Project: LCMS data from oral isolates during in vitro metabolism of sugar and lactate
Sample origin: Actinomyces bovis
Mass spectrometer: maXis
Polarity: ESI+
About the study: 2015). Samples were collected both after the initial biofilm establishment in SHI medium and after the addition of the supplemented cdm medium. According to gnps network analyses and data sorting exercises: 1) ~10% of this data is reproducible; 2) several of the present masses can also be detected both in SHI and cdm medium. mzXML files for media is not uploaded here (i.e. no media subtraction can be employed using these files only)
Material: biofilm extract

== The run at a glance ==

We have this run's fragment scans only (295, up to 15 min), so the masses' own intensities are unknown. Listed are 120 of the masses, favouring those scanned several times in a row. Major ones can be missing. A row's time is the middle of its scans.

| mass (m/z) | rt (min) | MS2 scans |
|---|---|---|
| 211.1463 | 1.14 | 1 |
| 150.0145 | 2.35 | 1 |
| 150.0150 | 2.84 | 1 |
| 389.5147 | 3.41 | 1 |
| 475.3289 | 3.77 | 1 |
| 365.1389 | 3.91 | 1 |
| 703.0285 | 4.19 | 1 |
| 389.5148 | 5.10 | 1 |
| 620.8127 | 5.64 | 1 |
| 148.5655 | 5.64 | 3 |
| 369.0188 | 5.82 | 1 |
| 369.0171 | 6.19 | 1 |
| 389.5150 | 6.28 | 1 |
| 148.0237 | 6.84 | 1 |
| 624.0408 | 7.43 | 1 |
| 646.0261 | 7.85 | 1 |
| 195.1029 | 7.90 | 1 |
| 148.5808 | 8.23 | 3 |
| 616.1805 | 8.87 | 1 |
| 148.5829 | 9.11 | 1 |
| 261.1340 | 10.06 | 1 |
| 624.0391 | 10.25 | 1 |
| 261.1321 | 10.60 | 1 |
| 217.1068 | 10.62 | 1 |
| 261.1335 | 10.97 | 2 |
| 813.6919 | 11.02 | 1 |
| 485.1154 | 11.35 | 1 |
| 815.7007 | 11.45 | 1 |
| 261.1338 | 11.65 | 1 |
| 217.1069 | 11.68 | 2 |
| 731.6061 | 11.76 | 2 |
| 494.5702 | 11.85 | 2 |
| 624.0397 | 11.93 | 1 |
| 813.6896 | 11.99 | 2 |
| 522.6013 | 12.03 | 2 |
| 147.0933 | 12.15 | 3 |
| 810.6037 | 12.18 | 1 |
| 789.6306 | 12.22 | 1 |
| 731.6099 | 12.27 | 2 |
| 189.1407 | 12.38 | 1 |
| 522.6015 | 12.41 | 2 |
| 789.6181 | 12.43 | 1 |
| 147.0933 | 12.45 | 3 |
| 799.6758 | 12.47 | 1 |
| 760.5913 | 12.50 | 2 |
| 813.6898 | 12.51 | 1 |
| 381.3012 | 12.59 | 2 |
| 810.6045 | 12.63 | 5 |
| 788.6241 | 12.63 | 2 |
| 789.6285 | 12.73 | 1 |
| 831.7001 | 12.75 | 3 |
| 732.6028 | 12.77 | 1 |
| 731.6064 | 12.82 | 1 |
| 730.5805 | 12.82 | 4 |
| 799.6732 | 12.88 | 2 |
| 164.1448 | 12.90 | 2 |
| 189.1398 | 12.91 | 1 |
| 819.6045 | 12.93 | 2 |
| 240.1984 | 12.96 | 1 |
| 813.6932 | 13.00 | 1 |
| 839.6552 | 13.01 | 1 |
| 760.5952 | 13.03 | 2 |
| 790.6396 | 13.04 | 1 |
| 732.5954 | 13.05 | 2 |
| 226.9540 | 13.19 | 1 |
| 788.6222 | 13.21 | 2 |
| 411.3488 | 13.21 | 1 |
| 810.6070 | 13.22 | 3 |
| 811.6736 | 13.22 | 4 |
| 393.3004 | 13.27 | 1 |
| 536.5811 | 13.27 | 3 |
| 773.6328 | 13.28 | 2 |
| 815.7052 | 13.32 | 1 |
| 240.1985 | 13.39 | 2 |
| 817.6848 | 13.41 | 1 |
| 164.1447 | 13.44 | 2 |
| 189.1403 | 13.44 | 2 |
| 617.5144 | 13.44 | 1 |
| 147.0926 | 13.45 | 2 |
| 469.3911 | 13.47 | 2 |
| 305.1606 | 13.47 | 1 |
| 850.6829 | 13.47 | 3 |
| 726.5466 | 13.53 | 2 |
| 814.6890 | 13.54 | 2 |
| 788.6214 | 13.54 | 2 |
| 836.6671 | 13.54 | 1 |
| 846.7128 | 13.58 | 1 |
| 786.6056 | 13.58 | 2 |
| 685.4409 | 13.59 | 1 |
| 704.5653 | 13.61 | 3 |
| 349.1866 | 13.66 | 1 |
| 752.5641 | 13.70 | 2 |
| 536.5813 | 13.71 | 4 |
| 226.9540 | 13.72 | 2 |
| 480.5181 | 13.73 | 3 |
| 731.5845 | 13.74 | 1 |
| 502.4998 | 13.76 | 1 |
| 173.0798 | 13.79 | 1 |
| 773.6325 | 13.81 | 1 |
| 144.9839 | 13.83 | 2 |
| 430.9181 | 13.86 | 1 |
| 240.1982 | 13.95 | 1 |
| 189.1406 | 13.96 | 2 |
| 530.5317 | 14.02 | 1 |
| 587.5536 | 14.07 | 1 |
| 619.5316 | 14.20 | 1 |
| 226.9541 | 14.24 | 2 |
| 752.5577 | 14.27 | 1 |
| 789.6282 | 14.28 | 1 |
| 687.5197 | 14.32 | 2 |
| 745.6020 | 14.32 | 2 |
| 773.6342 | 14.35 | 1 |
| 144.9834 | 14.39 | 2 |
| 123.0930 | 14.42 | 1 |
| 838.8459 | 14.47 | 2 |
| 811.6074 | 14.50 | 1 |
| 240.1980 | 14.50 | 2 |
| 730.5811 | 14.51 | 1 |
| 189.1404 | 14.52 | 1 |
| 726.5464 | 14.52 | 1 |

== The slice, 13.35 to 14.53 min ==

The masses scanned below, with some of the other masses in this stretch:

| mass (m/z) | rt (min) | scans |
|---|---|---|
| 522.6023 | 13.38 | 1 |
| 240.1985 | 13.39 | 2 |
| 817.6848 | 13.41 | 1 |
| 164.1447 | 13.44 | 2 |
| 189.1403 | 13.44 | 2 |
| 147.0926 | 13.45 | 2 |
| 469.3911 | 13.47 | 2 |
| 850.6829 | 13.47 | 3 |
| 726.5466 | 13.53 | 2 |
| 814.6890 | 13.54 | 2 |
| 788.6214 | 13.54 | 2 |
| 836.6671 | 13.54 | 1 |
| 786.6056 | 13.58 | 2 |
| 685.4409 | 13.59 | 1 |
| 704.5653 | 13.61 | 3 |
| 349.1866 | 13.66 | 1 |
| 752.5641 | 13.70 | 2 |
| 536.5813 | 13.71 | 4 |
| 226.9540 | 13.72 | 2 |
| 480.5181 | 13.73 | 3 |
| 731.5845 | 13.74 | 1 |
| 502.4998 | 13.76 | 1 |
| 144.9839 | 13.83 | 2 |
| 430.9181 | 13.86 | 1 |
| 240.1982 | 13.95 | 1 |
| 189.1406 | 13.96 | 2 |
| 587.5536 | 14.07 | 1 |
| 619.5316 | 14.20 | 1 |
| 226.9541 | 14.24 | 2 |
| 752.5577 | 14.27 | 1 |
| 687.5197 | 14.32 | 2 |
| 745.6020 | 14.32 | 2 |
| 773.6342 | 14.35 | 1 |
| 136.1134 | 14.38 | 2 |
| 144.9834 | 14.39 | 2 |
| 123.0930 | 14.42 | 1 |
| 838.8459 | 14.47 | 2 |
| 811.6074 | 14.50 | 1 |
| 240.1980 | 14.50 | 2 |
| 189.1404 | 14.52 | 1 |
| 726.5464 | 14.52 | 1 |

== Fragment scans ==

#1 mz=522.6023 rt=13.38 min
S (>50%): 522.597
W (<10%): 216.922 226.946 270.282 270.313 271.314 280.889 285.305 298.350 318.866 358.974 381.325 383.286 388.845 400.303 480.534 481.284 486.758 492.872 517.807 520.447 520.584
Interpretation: Ion formula probably C36H76N+. A better scan would help confirm this.

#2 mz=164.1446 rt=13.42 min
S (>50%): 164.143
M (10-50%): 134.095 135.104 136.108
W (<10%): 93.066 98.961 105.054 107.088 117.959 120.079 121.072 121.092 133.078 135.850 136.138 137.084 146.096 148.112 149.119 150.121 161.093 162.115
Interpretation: Likely formula C11H17N ([M+H]+, ion C11H18N+). A better scan would help confirm this. (p = 0.91).
Assigned peaks:
  120.079 C8H10N+ (C3H8 lost)
  134.095 C9H12N+ (C2H6 lost)
  148.112 C10H14N+ (CH4 lost)
  164.143 precursor

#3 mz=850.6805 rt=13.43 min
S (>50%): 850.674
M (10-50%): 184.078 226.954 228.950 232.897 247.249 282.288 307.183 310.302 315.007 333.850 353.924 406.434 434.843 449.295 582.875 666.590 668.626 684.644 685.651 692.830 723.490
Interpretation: Ion formula probably C48H93NNaO9+. This ion alone may not settle the call. Much of the strong signal is not assigned to this ion.

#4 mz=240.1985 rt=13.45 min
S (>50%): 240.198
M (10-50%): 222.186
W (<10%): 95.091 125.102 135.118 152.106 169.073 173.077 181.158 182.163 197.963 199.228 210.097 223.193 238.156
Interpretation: Ion formula probably C14H26NO2+. A better scan would help confirm this.

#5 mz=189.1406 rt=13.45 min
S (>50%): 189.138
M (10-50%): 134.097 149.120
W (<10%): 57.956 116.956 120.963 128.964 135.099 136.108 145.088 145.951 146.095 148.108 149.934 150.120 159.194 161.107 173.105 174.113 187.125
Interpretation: Likely formula C12H16N2 ([M+H]+, ion C12H17N2+). A better scan would help confirm this. (p = 0.83).
Assigned peaks:
  134.097 C9H12N+ (C3H5N lost)
  146.095 C10H12N+ (C2H5N lost)
  161.107 C10H13N2+ (C2H4 lost)
  173.105 C11H13N2+ (CH4 lost)
  189.138 precursor
Chance of each structure for C12H16N2 [M+H]+:
  2-(N,2,4,6-tetramethylanilino)acetonitrile, Cc1cc(C)c(N(C)CC#N)c(C)c1, p=0.27
  other, p=0.73

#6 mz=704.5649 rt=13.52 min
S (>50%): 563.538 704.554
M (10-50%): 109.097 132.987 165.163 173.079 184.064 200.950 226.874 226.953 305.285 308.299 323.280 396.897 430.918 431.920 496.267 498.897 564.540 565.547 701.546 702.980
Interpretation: Ion formula probably C39H79NO7P+. (p = 0.81). Likely class: Glycerophospholipids.
Assigned peaks:
  165.163 C12H21+
  173.079 C8H13O4+
  305.285 C21H37O+
  563.538 C37H71O3+
  704.554 precursor

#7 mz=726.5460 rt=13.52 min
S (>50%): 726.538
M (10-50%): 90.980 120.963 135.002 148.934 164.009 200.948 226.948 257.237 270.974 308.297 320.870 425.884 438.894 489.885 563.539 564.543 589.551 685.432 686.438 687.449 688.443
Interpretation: Ion formula probably C39H78NNaO7P+. This ion alone may not settle the call. Much of the strong signal is not assigned to this ion.

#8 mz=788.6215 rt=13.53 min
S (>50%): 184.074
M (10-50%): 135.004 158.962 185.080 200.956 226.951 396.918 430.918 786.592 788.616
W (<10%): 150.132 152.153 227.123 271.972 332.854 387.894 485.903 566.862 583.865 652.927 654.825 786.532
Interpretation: phosphatidylcholine; PC 36:1; C44H86NO8P; [M+H]+.
Assigned peaks:
  185.080 C9H13O4+
  788.616 precursor

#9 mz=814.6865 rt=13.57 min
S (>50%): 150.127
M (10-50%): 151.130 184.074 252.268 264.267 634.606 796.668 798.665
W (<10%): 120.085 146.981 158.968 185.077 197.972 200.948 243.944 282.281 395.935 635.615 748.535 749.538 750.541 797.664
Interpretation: A weak lead: HexCer 41:1;O3, C47H91NO9, [M+H]+. A better scan would help confirm this. (p = 0.65).
Assigned peaks:
  150.127 C10H16N+
  252.268 C17H34N+
  264.267 C18H34N+
  282.281 C18H36NO+
  635.615 C45H79O+
  796.668 C47H90NO8+ (H2O lost)

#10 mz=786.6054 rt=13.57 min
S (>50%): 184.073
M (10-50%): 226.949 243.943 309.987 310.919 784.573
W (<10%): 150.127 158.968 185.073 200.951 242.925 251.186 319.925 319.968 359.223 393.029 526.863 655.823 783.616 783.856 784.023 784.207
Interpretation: Fragments are those of a phosphatidylcholine. Mass fits PC 36:2, C44H84NO8P, as [M+H]+.
Assigned peaks:
  150.127 C10H16N+
  158.968 CH4O7P+
  251.186 C12H27O5+
  359.223 C22H31O4+

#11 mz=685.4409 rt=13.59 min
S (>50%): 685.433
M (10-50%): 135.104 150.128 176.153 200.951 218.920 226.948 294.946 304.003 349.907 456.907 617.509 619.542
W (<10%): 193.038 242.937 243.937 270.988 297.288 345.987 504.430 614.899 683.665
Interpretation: Ion formula probably C42H63NaO4P+. This ion alone may not settle the call. Much of the strong signal is not assigned to this ion.

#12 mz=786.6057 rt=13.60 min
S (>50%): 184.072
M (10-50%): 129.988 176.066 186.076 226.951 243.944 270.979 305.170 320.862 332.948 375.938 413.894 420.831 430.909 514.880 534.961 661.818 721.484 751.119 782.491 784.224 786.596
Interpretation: Fragments are those of a phosphatidylcholine. Mass fits PC 36:2, C44H84NO8P, as [M+H]+. Only the total of carbons and double bonds is known.
Assigned peaks:
  184.072 C5H15NO4P+
  786.596 precursor

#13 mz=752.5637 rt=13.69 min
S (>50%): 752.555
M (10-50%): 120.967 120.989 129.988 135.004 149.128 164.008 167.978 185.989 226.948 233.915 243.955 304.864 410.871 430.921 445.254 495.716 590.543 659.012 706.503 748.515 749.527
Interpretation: Ion formula probably C41H80NNaO7P+. This ion alone may not settle the call.

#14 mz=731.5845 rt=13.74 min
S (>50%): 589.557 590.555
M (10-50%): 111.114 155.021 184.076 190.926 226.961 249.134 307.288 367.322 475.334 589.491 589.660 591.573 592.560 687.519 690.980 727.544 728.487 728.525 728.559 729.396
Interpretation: Ion formula probably C41H81NO7P+. What was isolated is the M+1 isotope of that ion. (p = 0.67)

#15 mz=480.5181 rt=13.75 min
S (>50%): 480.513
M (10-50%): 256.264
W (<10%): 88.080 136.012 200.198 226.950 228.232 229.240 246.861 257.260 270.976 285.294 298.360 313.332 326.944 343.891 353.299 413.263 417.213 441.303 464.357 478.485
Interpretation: Ion formula probably C32H66NO+. A better scan would help confirm this.

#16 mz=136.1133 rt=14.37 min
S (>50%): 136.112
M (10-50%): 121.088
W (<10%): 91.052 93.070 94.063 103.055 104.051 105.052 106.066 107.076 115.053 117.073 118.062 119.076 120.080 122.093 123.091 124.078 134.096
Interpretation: Composition C9H14N+; not identified further. (p = 1.00). Likely class: Pyridines and derivatives.
Assigned peaks:
  93.070 C7H9+ (C2H5N lost)
  106.066 C7H8N+ (C2H6 lost)
  120.080 C8H10N+ (CH4 lost)
  136.112 precursor

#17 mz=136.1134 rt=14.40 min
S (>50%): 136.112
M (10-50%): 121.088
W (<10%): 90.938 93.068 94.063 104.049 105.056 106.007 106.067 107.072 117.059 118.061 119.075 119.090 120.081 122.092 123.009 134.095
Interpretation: Composition C9H14N+; not identified further. (p = 1.00). Likely class: Pyridines and derivatives.
Assigned peaks:
  93.068 C7H9+ (C2H5N lost)
  106.067 C7H8N+ (C2H6 lost)
  120.081 C8H10N+ (CH4 lost)
  136.112 precursor

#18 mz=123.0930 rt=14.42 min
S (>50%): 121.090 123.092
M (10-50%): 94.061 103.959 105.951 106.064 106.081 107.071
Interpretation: Composition C7H11N2+; not identified further. A better scan would help confirm this.

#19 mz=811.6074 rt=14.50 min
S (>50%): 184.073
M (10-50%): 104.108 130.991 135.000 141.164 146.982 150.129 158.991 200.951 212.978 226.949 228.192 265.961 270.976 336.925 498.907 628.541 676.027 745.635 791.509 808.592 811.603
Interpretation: Low-mass fragments fit 141.164 C10H21+, 104.108 C5H14NO+. Commonly read as 104.108 (choline), though other structures fit. Formula: undetermined. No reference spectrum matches.

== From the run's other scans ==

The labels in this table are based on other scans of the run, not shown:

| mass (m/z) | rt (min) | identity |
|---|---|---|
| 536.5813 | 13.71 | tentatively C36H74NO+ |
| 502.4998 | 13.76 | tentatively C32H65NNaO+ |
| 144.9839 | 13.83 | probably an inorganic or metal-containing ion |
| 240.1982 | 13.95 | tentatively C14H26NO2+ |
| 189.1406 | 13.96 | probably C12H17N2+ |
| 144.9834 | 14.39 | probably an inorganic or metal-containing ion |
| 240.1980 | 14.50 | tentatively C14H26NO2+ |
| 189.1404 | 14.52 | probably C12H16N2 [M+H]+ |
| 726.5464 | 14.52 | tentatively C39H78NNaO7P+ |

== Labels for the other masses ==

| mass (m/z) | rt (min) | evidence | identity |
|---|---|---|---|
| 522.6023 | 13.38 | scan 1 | tentatively C36H76N+ |
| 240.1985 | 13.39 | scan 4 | tentatively C14H26NO2+ |
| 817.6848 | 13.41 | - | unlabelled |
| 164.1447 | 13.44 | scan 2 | probably C11H17N [M+H]+ |
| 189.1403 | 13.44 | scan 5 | probably C12H16N2 [M+H]+ |
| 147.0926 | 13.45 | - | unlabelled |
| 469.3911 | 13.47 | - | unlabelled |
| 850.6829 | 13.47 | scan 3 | tentatively C48H93NNaO9+ (the spectrum may be mixed) |
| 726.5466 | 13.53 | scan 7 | tentatively C39H78NNaO7P+ (the spectrum may be mixed) |
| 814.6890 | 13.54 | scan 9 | tentatively HexCer 41:1;O3, C47H91NO9 [M+H]+ |
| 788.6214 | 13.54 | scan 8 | PC 36:1, C44H86NO8P [M+H]+ |
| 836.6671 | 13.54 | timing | probably [M+Na]+ of the molecule that gives 814.6890 (tentatively HexCer 41:1;O3) |
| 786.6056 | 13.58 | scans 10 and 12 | PC 36:2, C44H84NO8P [M+H]+ |
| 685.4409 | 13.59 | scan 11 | tentatively C42H63NaO4P+ (the spectrum may be mixed) |
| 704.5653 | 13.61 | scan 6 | tentatively C39H79NO7P+ |
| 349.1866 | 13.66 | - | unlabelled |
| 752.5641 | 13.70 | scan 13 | tentatively C41H80NNaO7P+ |
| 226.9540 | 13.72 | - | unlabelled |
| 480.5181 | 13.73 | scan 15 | tentatively C32H66NO+ |
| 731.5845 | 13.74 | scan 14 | perhaps an isotope peak of C41H81NO7P+ |
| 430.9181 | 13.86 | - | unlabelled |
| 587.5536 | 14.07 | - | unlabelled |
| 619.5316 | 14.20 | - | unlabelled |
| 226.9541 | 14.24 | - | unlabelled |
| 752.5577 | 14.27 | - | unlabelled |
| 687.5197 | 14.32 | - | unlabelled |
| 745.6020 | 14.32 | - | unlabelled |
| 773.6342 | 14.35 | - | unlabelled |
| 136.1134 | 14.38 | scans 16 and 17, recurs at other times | C9H14N+ (perhaps background, or a peak's tail) |
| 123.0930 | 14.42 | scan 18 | probably C7H11N2+ |
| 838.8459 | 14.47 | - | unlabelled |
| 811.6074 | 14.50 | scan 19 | unlabelled |

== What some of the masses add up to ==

- At 13.54 min, 2 masses probably come from one molecule, tentatively HexCer 41:1;O3 (C47H91NO9): 814.6890 [M+H]+ and 836.6671 [M+Na]+.